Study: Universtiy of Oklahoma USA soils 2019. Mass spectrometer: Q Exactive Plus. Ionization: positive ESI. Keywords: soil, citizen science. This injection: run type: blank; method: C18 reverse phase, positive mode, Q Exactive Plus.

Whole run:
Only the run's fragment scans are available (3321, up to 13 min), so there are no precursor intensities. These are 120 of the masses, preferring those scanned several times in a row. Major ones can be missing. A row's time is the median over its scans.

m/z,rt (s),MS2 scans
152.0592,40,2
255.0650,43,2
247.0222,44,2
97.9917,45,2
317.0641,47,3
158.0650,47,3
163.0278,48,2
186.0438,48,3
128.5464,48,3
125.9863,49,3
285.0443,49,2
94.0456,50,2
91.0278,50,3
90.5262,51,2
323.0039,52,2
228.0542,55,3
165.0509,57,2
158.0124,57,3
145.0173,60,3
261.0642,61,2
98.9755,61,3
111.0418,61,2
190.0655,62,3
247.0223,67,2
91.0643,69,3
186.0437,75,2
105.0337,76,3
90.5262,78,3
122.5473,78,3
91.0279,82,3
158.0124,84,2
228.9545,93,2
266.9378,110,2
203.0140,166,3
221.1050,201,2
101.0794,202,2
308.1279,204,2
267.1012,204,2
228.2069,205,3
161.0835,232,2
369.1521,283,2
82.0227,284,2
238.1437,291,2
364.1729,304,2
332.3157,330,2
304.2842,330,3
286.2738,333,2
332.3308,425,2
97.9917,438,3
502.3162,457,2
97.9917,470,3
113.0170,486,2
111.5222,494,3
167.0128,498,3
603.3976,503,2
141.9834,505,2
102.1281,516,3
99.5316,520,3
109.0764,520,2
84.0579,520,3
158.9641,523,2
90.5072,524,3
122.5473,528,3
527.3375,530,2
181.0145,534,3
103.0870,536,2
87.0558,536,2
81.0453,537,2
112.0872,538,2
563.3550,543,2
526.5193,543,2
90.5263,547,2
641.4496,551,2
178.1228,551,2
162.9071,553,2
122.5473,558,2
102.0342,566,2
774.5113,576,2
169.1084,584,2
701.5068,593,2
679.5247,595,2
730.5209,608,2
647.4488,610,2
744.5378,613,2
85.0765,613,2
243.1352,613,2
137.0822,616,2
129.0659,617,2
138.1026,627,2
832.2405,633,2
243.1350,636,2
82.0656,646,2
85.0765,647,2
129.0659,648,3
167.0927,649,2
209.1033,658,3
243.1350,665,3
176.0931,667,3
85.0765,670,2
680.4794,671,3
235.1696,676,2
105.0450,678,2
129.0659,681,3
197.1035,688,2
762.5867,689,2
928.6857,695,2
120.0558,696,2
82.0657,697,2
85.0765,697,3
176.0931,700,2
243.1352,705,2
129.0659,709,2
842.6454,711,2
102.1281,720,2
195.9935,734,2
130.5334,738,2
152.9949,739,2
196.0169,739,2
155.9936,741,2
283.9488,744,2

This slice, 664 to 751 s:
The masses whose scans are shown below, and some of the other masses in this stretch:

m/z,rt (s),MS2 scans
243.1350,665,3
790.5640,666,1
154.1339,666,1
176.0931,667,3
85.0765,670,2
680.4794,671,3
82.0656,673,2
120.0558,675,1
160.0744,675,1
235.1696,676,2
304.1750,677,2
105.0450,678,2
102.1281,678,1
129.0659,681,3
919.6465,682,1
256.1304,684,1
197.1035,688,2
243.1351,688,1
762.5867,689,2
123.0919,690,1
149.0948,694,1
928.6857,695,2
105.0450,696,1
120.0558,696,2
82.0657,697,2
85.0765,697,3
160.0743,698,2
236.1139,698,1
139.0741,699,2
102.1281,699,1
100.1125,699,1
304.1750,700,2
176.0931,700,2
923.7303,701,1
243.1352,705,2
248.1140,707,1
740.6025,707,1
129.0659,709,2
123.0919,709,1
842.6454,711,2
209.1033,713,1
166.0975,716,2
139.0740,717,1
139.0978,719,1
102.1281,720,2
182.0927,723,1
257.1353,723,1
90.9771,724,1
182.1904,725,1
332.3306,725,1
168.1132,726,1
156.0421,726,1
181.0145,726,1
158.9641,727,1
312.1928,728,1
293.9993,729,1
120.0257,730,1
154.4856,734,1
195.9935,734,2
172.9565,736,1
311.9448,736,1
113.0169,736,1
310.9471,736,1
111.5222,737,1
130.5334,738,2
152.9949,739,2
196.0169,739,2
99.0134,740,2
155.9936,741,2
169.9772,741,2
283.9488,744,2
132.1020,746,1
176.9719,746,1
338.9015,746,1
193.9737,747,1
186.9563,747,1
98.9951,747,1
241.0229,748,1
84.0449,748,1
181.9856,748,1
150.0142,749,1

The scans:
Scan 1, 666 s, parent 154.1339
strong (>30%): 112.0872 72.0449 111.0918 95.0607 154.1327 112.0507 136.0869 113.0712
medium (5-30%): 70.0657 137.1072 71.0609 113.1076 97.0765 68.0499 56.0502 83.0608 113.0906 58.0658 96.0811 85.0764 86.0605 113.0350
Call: Fragment formulas: 112.0872 C5H10N3+, 111.0918 C6H11N2+, 95.0607 C5H7N2+. Composition C8H16N3+; not identified further.

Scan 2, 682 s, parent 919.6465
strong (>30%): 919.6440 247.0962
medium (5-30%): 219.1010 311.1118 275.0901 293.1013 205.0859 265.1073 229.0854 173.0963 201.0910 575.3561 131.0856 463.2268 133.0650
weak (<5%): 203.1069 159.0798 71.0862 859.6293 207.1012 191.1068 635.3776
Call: Neutral losses: C2H4O2 to 859.6293. Small ions: 131.0856 C10H11+, 71.0862 C5H11+.

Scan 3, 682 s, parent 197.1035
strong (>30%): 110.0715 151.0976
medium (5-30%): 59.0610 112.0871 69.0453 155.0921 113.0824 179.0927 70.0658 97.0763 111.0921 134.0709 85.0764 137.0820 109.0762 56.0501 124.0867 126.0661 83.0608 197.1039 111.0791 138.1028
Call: Fragment formulas: 151.0976 C7H11N4+, 110.0715 C5H8N3+, 59.0610 C2H7N2+. Composition C8H13N4O2+; not identified further.

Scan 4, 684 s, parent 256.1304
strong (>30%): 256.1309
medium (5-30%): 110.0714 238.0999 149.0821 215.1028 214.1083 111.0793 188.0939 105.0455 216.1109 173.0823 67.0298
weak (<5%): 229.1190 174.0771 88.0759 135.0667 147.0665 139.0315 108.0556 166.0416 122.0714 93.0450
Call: Neutral losses: HCN to 229.1190. Small ions: 135.0667 C6H7N4+, 110.0714 C5H8N3+, 105.0455 C6H5N2+, 88.0759 C4H10NO+, 67.0298 C3H3N2+. Commonly read as 110.0714 (histidine immonium), though other structures fit.

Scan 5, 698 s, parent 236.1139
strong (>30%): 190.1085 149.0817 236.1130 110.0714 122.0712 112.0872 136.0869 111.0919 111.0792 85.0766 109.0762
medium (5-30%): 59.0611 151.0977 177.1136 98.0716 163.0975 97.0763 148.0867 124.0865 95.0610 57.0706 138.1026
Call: Neutral losses: CH2O2 to 190.1085. Tentative formulas, best first: C10H14N5O2+ 0.84. Assuming C10H14N5O2+: fragments: 190.1085 C9H12N5+, 149.0817 C7H9N4+, 136.0869 C7H10N3+, 122.0712 C6H8N3+, 112.0872 C5H10N3+, 110.0714 C5H8N3+.

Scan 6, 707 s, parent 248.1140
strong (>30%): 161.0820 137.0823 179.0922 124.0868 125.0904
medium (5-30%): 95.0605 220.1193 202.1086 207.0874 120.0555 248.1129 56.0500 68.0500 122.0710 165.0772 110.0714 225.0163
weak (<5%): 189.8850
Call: Neutral losses: CO to 220.1193, CH2O2 to 202.1086. Assigned product ions: 179.0922 C8H11N4O+, 161.0820 C8H9N4+, 137.0823 C6H9N4+, 124.0868 C6H10N3+. Ion formula probably C11H14N5O2+.

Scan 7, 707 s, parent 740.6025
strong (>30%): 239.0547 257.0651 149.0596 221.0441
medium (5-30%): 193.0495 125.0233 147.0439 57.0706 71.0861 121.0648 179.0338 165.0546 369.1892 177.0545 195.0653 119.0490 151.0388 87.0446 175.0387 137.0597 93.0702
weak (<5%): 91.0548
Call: Peaks explained: 257.0651 C11H13O7+, 239.0547 C11H11O6+, 149.0596 C9H9O2+. Ion formula probably C43H82NO8+.

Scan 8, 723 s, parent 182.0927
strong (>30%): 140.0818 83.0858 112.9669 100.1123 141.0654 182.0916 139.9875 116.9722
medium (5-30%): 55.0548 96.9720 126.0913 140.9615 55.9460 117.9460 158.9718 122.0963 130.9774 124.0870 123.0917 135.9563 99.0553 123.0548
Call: Neutral losses: C2H2O to 140.0818. Assigned product ions: 141.0654 C6H9N2O2+, 140.0818 C6H10N3O+, 83.0858 C6H11+, 55.0548 C4H7+. Ion formula probably C8H12N3O2+.

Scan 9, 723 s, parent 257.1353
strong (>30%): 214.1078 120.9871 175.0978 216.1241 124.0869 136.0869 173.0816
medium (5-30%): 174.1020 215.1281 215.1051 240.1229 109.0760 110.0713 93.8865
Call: Small ions: 136.0869 C7H10N3+, 124.0869 C6H10N3+, 110.0713 C5H8N3+, 109.0760 C6H9N2+. Commonly read as 110.0713 (histidine immonium), though other structures fit.

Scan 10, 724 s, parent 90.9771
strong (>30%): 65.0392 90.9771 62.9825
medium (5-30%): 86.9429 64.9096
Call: Likely salt cluster ion.

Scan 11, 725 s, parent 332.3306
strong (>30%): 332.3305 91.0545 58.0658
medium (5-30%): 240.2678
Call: Peaks explained: 91.0545 C7H7+, 58.0658 C3H8N+. Benzyl-dimethyl-tetradecylammonium, CCCCCCCCCCCCCC[N+](C)(C)Cc1ccccc1 or a close isomer (C23H42N, [M]+). Class: Benzene and substituted derivatives.
Chance of each structure for C23H42N [M]+:
- Benzyl-dimethyl-tetradecylammonium, CCCCCCCCCCCCCC[N+](C)(C)Cc1ccccc1: 48%
- something else: 52%

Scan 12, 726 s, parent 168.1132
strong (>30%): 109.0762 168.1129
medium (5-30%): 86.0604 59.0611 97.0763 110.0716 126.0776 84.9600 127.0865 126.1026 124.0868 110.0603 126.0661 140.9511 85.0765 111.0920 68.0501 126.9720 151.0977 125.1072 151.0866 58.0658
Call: Fragment formulas: 109.0762 C6H9N2+, 97.0763 C5H9N2+, 86.0604 C4H8NO+, 59.0611 C2H7N2+. Composition C8H14N3O+; not identified further.

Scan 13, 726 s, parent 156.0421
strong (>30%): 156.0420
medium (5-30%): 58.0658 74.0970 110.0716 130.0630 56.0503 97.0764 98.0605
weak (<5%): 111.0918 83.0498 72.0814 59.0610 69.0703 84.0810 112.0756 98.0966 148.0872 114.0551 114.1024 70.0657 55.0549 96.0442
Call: Assigned ions: 98.0605 C5H8NO+, 83.0498 C5H7O+, 72.0814 C4H10N+, 69.0703 C5H9+, 58.0658 C3H8N+, 56.0503 C3H6N+. Ion formula probably C5H11KNO2+.

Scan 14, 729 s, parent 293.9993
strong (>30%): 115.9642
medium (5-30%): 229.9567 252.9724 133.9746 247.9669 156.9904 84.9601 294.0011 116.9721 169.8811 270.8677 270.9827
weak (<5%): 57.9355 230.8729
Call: Likely inorganic or metal-containing ion.

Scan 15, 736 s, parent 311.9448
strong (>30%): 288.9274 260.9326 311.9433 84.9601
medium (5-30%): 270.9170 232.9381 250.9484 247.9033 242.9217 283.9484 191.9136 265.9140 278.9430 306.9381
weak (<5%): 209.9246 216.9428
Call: Likely inorganic or metal-containing ion.

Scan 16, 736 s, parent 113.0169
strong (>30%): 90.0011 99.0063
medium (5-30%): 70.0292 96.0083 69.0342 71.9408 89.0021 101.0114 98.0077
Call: Unassigned.

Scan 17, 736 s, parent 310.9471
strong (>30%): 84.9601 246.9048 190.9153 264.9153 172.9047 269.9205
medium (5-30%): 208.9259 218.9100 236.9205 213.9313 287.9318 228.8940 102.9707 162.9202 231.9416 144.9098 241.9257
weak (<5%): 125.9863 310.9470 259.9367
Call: Likely inorganic or metal-containing ion.

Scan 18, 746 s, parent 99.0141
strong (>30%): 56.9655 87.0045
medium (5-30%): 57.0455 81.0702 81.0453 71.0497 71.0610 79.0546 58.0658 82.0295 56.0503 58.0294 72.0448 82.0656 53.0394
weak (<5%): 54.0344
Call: Small ions: 53.0394 C4H5+.

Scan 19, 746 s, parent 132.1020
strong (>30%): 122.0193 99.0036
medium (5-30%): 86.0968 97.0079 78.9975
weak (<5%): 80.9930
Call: Neutral losses: CH2O2 to 86.0968. Composition C6H14NO2+; not identified further. Much of the strong signal is not assigned to this ion.

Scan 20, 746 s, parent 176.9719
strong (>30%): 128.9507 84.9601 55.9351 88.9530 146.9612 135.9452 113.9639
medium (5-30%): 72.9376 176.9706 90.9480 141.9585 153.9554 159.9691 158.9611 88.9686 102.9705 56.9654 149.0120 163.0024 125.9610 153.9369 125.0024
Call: Likely inorganic or metal-containing ion.

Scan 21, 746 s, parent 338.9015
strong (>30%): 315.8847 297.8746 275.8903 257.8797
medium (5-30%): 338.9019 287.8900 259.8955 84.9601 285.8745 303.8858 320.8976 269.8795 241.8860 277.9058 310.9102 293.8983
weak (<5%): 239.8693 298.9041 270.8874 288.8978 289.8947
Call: Likely inorganic or metal-containing ion.

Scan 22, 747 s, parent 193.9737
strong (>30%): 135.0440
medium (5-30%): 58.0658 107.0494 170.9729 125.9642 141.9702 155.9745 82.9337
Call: Likely inorganic or metal-containing ion. This scan alone may not settle the call.

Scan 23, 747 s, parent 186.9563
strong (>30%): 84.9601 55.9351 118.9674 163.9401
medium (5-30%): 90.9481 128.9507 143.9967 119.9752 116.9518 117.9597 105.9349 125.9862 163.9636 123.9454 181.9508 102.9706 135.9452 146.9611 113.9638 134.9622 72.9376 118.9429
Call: Likely inorganic or metal-containing ion.

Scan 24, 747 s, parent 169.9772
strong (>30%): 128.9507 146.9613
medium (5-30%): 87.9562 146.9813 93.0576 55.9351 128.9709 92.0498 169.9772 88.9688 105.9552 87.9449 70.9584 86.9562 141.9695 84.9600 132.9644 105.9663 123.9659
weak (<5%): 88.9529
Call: Likely inorganic or metal-containing ion.

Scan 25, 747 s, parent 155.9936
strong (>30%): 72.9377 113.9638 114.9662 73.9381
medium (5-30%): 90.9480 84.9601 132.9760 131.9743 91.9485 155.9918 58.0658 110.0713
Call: Likely inorganic or metal-containing ion.

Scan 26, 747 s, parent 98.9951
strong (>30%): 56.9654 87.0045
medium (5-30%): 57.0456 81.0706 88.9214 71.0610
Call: Unassigned.

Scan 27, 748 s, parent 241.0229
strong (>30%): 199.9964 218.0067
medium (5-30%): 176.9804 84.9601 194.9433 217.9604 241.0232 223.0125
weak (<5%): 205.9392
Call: Reads as calcium adduct ion (CaC6H12NO5Na+).

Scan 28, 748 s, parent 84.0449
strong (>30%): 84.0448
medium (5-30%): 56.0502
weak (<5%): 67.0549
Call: Neutral losses: CO to 56.0502. Ion C4H6NO+, likely [M+H]+ of C4H5NO; structure open.

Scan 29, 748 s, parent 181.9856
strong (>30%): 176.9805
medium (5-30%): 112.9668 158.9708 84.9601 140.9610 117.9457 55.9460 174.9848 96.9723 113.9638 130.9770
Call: Likely inorganic or metal-containing ion.

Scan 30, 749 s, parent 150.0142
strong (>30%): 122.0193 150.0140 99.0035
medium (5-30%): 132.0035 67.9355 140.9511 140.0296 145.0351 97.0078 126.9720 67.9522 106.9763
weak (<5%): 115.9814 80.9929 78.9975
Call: Likely inorganic or metal-containing ion. This scan alone may not settle the call.

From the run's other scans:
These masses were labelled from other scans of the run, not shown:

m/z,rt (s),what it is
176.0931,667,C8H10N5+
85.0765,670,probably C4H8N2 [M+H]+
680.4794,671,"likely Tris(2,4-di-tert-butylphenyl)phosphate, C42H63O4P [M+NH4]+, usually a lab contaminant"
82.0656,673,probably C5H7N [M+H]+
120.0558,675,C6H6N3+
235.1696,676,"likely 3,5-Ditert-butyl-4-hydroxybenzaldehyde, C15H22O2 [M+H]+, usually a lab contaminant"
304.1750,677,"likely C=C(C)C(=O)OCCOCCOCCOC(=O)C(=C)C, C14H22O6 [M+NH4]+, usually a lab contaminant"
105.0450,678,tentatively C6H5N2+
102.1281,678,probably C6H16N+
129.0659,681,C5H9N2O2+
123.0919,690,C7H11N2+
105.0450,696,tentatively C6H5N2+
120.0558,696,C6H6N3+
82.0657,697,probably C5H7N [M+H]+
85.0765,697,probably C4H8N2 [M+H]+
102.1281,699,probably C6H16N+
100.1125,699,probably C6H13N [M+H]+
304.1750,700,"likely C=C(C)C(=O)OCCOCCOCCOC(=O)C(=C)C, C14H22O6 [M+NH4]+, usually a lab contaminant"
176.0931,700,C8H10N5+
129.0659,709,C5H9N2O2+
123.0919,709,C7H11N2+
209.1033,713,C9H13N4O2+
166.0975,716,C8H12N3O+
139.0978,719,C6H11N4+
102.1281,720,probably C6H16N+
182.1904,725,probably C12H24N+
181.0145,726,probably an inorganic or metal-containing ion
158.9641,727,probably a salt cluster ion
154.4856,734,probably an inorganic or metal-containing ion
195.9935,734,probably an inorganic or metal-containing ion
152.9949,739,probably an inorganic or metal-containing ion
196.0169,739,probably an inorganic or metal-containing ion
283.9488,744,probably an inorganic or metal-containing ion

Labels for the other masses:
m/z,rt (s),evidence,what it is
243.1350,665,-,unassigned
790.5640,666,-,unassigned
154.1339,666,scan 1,C8H16N3+
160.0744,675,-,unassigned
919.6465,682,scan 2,unassigned
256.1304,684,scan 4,unassigned
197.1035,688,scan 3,C8H13N4O2+
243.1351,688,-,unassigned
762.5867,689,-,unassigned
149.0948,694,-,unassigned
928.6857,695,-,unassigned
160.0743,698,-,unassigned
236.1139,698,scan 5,unassigned
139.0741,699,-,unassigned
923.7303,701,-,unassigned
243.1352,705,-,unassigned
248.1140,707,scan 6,tentatively C11H14N5O2+
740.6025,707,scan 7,tentatively C43H82NO8+
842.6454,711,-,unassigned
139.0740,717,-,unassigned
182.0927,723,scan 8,tentatively C8H12N3O2+
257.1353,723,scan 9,unassigned
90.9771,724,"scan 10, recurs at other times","probably a salt cluster ion (perhaps background, or a peak's tail)"
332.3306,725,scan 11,"Benzyl-dimethyl-tetradecylammonium or an isomer, C23H42N [M]+, usually a lab contaminant"
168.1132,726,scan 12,C8H14N3O+
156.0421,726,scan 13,tentatively C5H11KNO2+
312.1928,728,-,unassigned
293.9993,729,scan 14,probably an inorganic or metal-containing ion
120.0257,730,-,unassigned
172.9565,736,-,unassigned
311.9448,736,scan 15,probably an inorganic or metal-containing ion
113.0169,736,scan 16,unassigned
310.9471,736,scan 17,probably an inorganic or metal-containing ion
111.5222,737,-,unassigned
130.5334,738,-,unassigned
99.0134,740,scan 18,unassigned
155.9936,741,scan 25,probably an inorganic or metal-containing ion
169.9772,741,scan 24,probably an inorganic or metal-containing ion
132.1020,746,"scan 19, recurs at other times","probably C6H14NO2+ (the spectrum may be mixed) (perhaps background, or a peak's tail)"
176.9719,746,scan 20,probably an inorganic or metal-containing ion
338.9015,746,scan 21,probably an inorganic or metal-containing ion
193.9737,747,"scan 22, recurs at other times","probably an inorganic or metal-containing ion (perhaps background, or a peak's tail)"
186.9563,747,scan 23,probably an inorganic or metal-containing ion
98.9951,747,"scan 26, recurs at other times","unassigned (perhaps background, or a peak's tail)"
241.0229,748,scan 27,probably a calcium adduct ion
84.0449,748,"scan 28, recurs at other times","probably C4H5NO [M+H]+ (perhaps background, or a peak's tail)"
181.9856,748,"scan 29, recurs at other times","probably an inorganic or metal-containing ion (perhaps background, or a peak's tail)"
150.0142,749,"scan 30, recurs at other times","probably an inorganic or metal-containing ion (perhaps background, or a peak's tail)"